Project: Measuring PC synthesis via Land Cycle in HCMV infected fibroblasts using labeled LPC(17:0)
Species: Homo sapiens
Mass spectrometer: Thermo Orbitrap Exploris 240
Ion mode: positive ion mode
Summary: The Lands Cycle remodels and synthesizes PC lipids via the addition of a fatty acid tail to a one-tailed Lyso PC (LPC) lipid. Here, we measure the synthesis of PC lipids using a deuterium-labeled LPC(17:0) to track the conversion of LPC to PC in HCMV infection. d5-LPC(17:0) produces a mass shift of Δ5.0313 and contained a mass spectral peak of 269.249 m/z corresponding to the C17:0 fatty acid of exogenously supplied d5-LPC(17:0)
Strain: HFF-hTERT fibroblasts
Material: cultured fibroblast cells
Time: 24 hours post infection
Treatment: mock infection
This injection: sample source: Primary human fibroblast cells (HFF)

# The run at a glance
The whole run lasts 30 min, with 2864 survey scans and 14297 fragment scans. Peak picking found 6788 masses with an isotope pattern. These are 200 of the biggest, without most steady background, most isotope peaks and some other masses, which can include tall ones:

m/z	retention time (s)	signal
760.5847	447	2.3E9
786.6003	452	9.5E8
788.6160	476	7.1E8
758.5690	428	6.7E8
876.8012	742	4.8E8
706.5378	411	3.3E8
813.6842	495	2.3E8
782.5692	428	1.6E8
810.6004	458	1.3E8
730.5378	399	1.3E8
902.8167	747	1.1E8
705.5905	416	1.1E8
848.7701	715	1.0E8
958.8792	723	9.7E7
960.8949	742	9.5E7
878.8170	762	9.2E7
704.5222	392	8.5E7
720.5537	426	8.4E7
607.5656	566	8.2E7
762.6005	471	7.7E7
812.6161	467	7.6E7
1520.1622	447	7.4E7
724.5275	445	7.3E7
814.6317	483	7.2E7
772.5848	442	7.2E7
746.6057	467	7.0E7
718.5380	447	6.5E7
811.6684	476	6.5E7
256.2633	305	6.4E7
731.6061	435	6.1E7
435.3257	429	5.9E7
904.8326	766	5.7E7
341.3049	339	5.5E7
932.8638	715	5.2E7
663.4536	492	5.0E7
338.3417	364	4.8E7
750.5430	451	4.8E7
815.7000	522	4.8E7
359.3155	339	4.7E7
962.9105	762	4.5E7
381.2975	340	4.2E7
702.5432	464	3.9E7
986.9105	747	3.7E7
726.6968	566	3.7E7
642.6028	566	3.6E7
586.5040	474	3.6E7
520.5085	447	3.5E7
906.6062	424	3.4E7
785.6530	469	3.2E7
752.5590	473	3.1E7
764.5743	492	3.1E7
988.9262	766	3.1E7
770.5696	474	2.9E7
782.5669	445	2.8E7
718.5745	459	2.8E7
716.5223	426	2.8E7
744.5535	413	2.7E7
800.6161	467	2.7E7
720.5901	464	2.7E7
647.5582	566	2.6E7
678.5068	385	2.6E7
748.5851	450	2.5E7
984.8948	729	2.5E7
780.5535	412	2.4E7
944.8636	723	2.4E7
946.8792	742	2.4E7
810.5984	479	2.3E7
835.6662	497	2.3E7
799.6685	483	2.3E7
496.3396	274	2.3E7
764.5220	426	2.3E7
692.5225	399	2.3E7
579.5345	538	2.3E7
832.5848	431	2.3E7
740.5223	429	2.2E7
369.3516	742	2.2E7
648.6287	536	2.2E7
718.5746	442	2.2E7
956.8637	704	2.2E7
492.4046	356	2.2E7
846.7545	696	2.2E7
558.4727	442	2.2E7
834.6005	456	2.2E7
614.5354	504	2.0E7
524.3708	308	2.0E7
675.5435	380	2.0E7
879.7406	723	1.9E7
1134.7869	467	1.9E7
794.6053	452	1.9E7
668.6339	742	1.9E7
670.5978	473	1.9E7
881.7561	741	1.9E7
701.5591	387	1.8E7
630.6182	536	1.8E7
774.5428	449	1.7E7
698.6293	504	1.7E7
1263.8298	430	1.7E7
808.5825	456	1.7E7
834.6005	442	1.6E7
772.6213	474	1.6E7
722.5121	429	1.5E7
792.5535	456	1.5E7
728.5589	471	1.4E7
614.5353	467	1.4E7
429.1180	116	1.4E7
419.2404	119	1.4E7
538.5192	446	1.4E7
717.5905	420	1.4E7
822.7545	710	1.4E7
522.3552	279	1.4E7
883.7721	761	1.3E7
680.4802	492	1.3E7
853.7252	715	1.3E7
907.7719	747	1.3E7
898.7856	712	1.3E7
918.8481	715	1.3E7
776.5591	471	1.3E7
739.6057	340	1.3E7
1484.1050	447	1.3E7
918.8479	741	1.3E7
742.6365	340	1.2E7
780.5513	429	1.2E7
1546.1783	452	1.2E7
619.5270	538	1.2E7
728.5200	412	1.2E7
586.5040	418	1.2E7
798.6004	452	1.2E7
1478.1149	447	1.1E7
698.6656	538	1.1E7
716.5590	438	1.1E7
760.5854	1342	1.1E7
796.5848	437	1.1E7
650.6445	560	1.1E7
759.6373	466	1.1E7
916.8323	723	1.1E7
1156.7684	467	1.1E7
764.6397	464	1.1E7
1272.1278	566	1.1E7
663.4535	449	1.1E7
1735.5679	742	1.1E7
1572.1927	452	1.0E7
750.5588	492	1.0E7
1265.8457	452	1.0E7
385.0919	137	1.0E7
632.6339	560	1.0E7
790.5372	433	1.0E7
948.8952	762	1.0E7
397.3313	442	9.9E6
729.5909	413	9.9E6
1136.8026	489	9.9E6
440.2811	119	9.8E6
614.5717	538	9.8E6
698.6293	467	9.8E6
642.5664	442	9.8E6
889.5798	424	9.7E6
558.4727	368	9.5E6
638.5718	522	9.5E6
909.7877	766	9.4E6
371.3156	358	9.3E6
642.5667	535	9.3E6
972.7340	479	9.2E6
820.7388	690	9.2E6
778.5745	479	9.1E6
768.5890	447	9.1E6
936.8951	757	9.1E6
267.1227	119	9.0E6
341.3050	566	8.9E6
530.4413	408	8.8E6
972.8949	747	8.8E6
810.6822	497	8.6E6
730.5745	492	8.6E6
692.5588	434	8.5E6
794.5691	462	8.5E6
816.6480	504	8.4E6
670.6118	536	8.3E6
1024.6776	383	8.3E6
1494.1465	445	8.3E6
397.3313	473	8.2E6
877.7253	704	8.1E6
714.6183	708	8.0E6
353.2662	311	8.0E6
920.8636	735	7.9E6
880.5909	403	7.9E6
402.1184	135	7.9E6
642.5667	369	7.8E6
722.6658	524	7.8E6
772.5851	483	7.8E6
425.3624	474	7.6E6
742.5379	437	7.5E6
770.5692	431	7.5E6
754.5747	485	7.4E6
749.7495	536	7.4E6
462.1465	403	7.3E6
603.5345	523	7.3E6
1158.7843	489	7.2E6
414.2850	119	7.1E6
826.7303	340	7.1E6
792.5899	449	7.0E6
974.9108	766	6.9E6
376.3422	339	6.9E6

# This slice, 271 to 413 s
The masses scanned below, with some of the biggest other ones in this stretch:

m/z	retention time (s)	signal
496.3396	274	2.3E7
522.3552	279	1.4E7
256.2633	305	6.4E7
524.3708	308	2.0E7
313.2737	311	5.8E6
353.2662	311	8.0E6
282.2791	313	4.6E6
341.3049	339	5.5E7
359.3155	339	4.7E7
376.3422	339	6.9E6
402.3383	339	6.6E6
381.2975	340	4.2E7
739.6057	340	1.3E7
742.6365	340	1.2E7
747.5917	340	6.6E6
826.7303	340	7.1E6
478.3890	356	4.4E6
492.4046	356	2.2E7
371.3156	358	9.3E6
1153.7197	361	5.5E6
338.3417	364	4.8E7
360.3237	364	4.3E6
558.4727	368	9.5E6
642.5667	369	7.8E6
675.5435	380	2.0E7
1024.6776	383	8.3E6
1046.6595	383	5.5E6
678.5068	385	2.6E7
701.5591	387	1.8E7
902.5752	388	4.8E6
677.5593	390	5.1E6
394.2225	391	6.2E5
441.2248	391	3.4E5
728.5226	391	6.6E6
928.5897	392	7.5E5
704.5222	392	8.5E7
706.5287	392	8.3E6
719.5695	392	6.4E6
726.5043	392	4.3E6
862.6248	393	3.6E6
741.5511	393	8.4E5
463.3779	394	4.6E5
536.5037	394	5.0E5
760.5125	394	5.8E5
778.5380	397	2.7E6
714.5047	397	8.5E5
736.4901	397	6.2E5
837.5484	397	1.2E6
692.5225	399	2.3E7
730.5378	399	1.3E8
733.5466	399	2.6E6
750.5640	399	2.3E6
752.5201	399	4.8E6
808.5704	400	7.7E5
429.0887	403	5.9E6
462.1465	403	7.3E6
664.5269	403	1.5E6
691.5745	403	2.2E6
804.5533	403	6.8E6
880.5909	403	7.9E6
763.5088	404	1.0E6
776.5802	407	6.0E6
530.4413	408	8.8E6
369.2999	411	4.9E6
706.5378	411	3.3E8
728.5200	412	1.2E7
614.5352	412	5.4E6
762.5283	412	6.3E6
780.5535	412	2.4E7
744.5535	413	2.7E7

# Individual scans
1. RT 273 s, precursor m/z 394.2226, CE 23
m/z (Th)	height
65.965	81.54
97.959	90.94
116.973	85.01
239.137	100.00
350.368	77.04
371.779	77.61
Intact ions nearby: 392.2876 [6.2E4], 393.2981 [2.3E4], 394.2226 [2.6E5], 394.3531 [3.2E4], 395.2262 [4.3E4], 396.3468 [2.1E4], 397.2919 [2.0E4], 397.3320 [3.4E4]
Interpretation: Tentative composition C21H32NO6+. This scan alone may not settle the call.

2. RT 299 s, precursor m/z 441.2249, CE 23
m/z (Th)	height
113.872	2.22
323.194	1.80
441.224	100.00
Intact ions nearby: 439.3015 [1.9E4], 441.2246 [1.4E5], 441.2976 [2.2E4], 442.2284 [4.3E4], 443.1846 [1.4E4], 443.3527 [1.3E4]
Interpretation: Tentative composition C24H34NaO6+. This ion alone may not settle the call.

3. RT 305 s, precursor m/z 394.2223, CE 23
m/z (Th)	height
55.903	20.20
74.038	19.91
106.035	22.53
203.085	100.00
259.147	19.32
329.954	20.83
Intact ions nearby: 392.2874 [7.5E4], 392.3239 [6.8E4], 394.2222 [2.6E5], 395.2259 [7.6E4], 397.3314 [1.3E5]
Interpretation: Formula candidates: C21H32NO6+, score 0.15. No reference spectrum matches.

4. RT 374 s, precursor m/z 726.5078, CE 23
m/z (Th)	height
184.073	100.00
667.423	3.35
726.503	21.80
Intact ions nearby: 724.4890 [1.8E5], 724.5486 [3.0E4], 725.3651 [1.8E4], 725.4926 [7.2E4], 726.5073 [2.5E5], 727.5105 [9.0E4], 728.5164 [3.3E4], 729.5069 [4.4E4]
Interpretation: Lipid: PC 32:4 (C40H72NO8P, [M+H]+).
Peaks:
726.503 C40H73NO8P+ precursor
184.073 C5H15NO4P+

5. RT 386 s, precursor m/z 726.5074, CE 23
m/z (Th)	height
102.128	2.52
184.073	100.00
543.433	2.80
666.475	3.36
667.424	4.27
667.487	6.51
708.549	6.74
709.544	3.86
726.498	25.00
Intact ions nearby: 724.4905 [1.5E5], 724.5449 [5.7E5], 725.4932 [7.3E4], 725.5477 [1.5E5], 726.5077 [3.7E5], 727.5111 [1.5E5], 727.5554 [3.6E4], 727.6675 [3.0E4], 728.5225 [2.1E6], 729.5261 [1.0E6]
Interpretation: [M+H]+ of PC 32:4, C40H72NO8P (rule-based lipid annotation).
Peaks:
184.073 C5H15NO4P+

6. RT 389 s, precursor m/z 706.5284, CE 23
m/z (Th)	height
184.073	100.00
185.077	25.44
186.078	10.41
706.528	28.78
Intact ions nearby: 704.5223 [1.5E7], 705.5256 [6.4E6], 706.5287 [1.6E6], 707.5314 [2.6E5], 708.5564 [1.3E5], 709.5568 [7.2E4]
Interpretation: Probably PC 30:1, C38H74NO8P, as [M+H]+. What was isolated is the M+2 isotope of that ion.

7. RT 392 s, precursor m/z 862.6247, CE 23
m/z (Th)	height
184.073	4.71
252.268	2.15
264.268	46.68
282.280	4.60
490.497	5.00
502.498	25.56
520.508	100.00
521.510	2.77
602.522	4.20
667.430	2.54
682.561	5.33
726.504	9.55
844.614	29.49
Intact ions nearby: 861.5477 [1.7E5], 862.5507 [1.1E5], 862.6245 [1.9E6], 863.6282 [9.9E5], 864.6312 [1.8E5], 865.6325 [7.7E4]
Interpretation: Lipid Hex2Cer 18:1;O2/16:0 (C46H87NO13, [M+H]+), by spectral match.
Peaks:
682.561 C40H76NO7+
520.508 C34H66NO2+
502.498 C34H64NO+
490.497 C33H64NO+
282.280 C18H36NO+
264.268 C18H34N+
252.268 C17H34N+

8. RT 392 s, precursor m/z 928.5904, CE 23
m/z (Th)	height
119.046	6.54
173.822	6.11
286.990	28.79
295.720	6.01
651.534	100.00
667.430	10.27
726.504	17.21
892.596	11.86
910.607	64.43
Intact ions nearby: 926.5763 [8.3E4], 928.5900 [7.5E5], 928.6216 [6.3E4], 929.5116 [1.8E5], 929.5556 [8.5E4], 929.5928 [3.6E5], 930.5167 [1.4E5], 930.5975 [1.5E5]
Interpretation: phosphatidylinositol; PI 40:6; C49H83O13P; [M+NH4]+.
Peaks:
667.430 C36H61NO10+•
651.534 C43H71O4+

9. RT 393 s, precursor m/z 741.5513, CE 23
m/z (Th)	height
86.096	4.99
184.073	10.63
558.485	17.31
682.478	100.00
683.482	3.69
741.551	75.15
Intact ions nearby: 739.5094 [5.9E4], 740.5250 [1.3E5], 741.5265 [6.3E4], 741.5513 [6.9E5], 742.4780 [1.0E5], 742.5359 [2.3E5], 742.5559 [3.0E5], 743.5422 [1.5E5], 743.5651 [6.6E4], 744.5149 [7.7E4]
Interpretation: Ion C39H79N2NaO7P+, likely [M+Na]+ of C39H79N2O7P; structure open. Likely class: Sphingolipids.
Peaks:
741.551 C39H79N2NaO7P+ precursor
682.478 C36H70NNaO7P+ loss of C3H9N
558.485 C34H65NNaO3+
86.096 C5H12N+

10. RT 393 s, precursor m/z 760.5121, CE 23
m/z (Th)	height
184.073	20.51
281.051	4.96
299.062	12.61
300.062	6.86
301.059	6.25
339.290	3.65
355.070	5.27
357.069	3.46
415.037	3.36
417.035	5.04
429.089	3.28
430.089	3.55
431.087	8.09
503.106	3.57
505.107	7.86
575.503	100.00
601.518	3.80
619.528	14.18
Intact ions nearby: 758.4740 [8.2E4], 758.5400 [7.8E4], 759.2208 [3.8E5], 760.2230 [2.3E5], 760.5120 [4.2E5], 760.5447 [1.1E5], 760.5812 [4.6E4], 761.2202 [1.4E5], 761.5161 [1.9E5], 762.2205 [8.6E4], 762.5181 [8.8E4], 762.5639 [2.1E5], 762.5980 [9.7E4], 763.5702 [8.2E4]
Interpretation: Fragments are those of a phosphatidylserine. Mass fits PS 34:2, C40H74NO10P, as [M+H]+. Only the total of carbons and double bonds is known.
Peaks:
619.528 C39H71O5+
575.503 C37H67O4+

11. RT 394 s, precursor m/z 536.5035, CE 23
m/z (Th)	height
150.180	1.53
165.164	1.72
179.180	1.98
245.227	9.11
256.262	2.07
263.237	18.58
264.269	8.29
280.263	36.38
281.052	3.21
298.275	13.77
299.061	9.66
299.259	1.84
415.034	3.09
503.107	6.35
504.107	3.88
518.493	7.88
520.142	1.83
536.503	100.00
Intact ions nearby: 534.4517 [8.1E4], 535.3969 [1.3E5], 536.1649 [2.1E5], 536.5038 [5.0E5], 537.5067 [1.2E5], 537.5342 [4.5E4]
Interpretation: Ion formula C34H66NO3+; adduct and structure open.
Peaks:
536.503 C34H66NO3+ precursor
518.493 C34H64NO2+ loss of H2O
299.259 C18H35O3+
298.275 C18H36NO2+
280.263 C18H34NO+
264.269 C18H34N+
263.237 C18H31O+
245.227 C18H29+
179.180 C13H23+
165.164 C12H21+

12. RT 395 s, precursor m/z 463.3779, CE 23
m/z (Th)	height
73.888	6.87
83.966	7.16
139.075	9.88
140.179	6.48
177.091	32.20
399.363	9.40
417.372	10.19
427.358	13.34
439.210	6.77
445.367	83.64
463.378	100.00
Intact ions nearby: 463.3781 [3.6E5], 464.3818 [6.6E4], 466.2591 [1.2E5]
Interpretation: Tentative composition C29H51O4+.
Possible structures for C29H50O4 [M+H]+ (probability):
Alpha-Tocospiro A, CC(=O)C1(O)C(C)=C(C)C(=O)C12CCC(C)(CCCC(C)CCCC(C)CCCC(C)C)O2 (14%)
6-henicosyl-2,4-dihydroxy-3-methylbenzoic acid, CCCCCCCCCCCCCCCCCCCCCc1cc(O)c(C)c(O)c1C(=O)O (6%)
CC1=C(CCC(C)(O)CCCC(C)CCCC(C)CCCC(C)C)C(=O)C2(C)OC2(C)C1=O (6%)
CC(=O)C12OC(C)(CCCC(C)CCCC(C)CCCC(C)C)CCC1(O)C(=O)C(C)=C2C (5%)
CC1=C(C)C(=O)C2(CCC(C)(O)CCCC(C)CCCC(C)CCCC(C)C)OC2(C)C1=O (5%)
other (64%)
Peaks:
463.378 C29H51O4+ precursor
445.367 C29H49O3+ loss of H2O
427.358 C29H47O2+ loss of 2 H2O
417.372 C28H49O2+ loss of CH2O2
177.091 C11H13O2+
139.075 C8H11O2+

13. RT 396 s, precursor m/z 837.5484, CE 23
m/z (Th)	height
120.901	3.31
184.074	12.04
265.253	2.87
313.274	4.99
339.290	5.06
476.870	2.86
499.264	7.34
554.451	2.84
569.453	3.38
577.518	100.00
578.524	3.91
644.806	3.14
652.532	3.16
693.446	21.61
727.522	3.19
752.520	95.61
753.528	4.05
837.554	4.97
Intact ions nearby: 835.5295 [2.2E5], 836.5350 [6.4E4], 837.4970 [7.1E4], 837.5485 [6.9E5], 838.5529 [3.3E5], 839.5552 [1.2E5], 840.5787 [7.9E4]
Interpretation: Ion C43H82O13P+, likely [M+H]+ of C43H81O13P; structure open.
Peaks:
837.554 C43H82O13P+ precursor
753.528 C39H78O11P+ loss of C4H4O2
577.518 C37H69O4+
339.290 C21H39O3+
313.274 C19H37O3+

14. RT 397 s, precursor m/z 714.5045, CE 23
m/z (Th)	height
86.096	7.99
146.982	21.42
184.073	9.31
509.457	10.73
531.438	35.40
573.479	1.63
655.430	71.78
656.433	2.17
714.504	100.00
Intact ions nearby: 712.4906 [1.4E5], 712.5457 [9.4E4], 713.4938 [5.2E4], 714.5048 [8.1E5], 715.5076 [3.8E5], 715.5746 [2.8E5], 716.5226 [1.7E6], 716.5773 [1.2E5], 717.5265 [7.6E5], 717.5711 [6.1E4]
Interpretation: Ion C37H74NNaO8P+, likely [M+Na]+ of C37H74NO8P; structure open. Likely class: Glycerophospholipids.
Peaks:
714.504 C37H74NNaO8P+ precursor
655.430 C34H65NaO8P+ loss of C3H9N
531.438 C32H60NaO4+
509.457 C32H61O4+
146.982 C2H5NaO4P+
86.096 C5H12N+

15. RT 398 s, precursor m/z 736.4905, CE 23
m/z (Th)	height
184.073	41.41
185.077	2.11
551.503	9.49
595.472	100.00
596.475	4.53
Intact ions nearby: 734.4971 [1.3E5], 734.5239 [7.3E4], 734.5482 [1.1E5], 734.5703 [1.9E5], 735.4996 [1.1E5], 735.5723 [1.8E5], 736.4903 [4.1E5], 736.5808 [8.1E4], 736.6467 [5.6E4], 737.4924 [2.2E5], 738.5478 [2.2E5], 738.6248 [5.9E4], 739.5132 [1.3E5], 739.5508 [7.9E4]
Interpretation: Ion formula C41H71NO8P+; adduct and structure open.
Peaks:
595.472 C39H63O4+
551.503 C35H67O4+
184.073 C5H15NO4P+

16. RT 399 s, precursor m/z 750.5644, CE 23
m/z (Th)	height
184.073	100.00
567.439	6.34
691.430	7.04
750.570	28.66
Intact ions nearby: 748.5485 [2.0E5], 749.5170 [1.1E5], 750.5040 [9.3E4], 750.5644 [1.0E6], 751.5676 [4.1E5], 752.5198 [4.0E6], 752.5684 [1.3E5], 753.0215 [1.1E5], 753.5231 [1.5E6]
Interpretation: Ion formula C40H81NO9P+; adduct and structure open. Likely class: Glycerophospholipids.
Possible structures for C40H81NO9P [M]+ (probability):
CCCCCCCCCCCCCCCC(=O)OC(C(=O)CCCCCCCCCCCCCCC)C(COP(=O)(O)OCC[N+](C)(C)C)OO (23%)
other (77%)
Peaks:
750.570 C40H81NO9P+ precursor
567.439 C30H64O7P+
184.073 C5H15NO4P+

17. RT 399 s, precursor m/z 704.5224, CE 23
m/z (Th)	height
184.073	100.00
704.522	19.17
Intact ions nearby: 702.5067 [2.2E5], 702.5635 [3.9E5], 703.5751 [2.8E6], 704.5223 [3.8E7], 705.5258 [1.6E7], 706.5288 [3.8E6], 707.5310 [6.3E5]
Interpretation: Lipid PC 30:1 (C38H74NO8P, [M+H]+); chains and positions are not fixed. This ion alone may not settle the call.
Peaks:
704.522 C38H75NO8P+ precursor
184.073 C5H15NO4P+

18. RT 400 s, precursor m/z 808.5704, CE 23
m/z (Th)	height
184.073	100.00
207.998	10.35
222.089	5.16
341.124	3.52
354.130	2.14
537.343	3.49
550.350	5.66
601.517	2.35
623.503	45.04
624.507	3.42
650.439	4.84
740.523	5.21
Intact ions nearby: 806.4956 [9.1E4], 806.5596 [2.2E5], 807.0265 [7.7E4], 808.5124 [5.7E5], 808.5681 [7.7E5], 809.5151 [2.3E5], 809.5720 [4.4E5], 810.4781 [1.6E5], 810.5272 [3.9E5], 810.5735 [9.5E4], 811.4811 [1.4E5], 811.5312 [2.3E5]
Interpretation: Ion C42H83NO11P+, likely [M+H]+ of C42H82NO11P; structure open. This scan alone may not settle the call.
Possible structures (probability):
CCCCCCCCCCCCCCCC(=O)OCC(COP(=O)([O-])OCC[N+](C)(C)C)OC(=O)CCCCCCCC1OOC(CCCCCCCC)O1 as [M+H]+ (36%)
CCCCCCCCCCCCCCCC(=O)OCC(COP(=O)(O)OCC[N+](C)(C)C)OC(=O)CCCCCCCC1OOOC1CCCCCCCC as [M]+ (3%)
other (61%)
Peaks:
740.523 C41H75NO8P+
650.439 C33H65NO9P+
623.503 C41H67O4+
550.350 C27H53NO8P+
222.089 C8H17NO4P+
184.073 C5H15NO4P+

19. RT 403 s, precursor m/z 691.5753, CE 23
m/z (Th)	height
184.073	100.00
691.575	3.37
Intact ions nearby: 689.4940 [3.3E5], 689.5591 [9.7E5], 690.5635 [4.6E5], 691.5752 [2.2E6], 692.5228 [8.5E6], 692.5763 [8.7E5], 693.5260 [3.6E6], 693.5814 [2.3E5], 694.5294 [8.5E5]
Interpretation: Ion C38H80N2O6P+, likely [M+H]+ of C38H79N2O6P; structure open.
Peaks:
691.575 C38H80N2O6P+ precursor
184.073 C5H15NO4P+

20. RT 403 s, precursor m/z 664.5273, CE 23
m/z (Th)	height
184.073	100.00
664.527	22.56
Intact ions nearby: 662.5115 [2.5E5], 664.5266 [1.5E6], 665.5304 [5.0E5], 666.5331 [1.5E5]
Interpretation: Lipid PC O-28:0 (C36H74NO7P, [M+H]+); chains and positions are not fixed.
Peaks:
664.527 C36H75NO7P+ precursor
184.073 C5H15NO4P+

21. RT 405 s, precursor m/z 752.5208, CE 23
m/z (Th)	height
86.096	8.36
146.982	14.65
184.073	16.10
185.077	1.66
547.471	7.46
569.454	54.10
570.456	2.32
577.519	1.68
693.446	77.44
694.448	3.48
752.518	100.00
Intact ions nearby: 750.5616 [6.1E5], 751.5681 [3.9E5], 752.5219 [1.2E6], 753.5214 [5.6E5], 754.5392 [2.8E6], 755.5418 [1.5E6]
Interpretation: Ion C40H76NNaO8P+, likely [M+Na]+ of C40H76NO8P; structure open. Likely class: Glycerophospholipids.
Peaks:
752.518 C40H76NNaO8P+ precursor
693.446 C37H67NaO8P+ loss of C3H9N
547.471 C35H63O4+
146.982 C2H5NaO4P+
86.096 C5H12N+

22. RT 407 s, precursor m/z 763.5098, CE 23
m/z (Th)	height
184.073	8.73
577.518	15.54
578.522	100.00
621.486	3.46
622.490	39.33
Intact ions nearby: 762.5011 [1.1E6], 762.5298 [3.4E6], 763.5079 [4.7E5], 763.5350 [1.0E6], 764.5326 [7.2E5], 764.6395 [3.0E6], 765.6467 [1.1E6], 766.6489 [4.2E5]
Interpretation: Tentative composition C43H73NO8P+. What was isolated is the M+1 isotope of that ion. The spectrum may be mixed.

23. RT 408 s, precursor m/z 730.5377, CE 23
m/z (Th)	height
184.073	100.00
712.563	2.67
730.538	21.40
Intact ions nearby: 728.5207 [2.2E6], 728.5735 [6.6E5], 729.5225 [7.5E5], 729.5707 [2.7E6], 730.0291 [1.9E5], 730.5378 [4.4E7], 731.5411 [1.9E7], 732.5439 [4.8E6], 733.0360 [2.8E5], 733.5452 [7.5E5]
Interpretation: Elutes with scan 21, and together they fit one molecule, C40H76NO8P, as [M+Na]+ there and [M+H]+ here. So this ion is probably C40H77NO8P+.
Peaks:
730.538 C40H77NO8P+ precursor
184.073 C5H15NO4P+

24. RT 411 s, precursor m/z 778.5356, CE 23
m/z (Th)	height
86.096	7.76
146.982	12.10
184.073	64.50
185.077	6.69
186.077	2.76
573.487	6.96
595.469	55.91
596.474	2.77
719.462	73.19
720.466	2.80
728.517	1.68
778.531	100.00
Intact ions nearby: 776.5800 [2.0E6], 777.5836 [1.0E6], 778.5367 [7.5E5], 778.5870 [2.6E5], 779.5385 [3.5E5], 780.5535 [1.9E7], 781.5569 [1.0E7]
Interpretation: Mass differences fit C3H9N to 719.462. No confident formula. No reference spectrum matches.

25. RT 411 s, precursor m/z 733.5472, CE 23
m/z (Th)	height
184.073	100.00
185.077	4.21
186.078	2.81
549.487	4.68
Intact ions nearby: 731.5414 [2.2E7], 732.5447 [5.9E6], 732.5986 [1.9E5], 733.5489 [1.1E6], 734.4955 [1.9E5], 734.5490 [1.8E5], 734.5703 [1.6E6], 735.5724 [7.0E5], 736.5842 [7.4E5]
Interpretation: Tentatively the lipid PC 29:0 (C37H74NO8P, [M+CH3CN+H]+). This ion alone may not settle the call.
Peaks:
549.487 C35H65O4+
184.073 C5H15NO4P+

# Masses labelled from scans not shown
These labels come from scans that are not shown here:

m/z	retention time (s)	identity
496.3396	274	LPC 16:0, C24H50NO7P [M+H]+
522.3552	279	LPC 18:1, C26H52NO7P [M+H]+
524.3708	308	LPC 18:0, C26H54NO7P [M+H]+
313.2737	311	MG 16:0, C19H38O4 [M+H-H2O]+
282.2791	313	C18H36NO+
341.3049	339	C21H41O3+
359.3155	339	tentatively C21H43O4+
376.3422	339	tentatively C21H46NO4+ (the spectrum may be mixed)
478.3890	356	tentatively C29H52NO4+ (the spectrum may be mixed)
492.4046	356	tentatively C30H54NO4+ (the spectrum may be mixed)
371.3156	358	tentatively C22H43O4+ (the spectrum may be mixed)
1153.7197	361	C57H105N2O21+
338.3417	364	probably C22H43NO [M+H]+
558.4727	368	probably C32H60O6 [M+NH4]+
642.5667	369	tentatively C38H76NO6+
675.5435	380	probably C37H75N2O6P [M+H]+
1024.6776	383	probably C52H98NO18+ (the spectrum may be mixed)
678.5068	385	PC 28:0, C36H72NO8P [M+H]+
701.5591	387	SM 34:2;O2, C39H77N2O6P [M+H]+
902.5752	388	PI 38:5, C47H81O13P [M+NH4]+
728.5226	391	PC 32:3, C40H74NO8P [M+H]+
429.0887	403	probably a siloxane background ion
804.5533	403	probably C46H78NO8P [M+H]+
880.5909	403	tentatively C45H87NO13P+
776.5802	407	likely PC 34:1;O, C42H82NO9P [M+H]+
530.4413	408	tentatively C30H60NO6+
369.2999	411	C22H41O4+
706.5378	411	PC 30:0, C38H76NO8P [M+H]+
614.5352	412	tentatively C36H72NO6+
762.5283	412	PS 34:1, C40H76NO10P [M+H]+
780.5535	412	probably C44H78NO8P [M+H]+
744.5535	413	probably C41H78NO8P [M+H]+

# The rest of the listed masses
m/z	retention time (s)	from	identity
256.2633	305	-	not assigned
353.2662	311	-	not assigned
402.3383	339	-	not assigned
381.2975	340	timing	probably [M+Na]+ of the molecule that gives 359.3155 (tentatively C21H42O4)
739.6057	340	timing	probably [2M+Na]+ of the molecule that gives 359.3155 (tentatively C21H42O4)
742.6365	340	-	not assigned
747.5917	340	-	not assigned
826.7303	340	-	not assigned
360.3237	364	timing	probably [M+Na]+ of the molecule that gives 338.3417 (C22H43NO)
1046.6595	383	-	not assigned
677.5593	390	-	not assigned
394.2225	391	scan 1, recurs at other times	tentatively C21H32NO6+ (perhaps background, or a peak's tail)
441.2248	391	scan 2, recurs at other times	tentatively C24H34NaO6+ (perhaps background, or a peak's tail)
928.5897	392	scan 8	PI 40:6, C49H83O13P [M+NH4]+
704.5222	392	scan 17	likely PC 30:1, C38H74NO8P [M+H]+
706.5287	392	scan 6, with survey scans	probably an isotope peak of 704.5222
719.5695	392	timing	probably [M+H]+ of the molecule that gives 741.5511 (C39H79N2O7P)
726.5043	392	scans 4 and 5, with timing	PC 32:4, C40H72NO8P [M+H]+, though it may just be [M+Na]+ of the molecule that gives 704.5222 (likely PC 30:1)
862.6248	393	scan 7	putatively Hex2Cer 18:1;O2/16:0, C46H87NO13 [M+H]+
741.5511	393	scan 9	probably C39H79N2O7P [M+Na]+
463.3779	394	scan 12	tentatively C29H51O4+
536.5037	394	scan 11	C34H66NO3+
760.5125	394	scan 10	PS 34:2, C40H74NO10P [M+H]+
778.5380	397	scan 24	not assigned
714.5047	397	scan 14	probably C37H74NO8P [M+Na]+
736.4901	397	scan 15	C41H71NO8P+
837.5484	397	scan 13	probably C43H81O13P [M+H]+
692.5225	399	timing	probably [M+H]+ of the molecule that gives 714.5047 (C37H74NO8P)
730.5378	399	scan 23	probably C40H76NO8P [M+H]+
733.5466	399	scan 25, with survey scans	probably an isotope peak of 730.5378, and not the ion that its scan alone suggests
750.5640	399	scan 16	C40H81NO9P+
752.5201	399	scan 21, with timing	probably [M+Na]+ of the molecule that gives 730.5378 (C40H76NO8P)
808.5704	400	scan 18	probably C42H82NO11P [M+H]+
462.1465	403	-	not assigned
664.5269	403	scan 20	PC O-28:0, C36H74NO7P [M+H]+
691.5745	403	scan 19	probably C38H79N2O6P [M+H]+
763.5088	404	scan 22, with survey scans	probably an isotope peak of 762.5031
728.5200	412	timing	probably [M+Na]+ of the molecule that gives 706.5378 (PC 30:0)

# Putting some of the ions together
- At 339 s, 3 masses probably come from one molecule, C21H42O4: 359.3155 [M+H]+, 381.2975 [M+Na]+ and 739.6057 [2M+Na]+.
- At 364 s, 2 masses probably come from one molecule, C22H43NO: 338.3417 [M+H]+ and 360.3237 [M+Na]+.
- At 393 s, 2 masses probably come from one molecule, C39H79N2O7P: 741.5511 [M+Na]+ and 719.5695 [M+H]+.
- At 397 s, 2 masses probably come from one molecule, C37H74NO8P: 714.5047 [M+Na]+ and 692.5225 [M+H]+.
- At 399 s, 2 masses probably come from one molecule, C40H76NO8P: 730.5378 [M+H]+ and 752.5201 [M+Na]+.
- At 411 s, 2 masses probably come from one molecule, PC 30:0 (C38H76NO8P): 706.5378 [M+H]+ and 728.5200 [M+Na]+.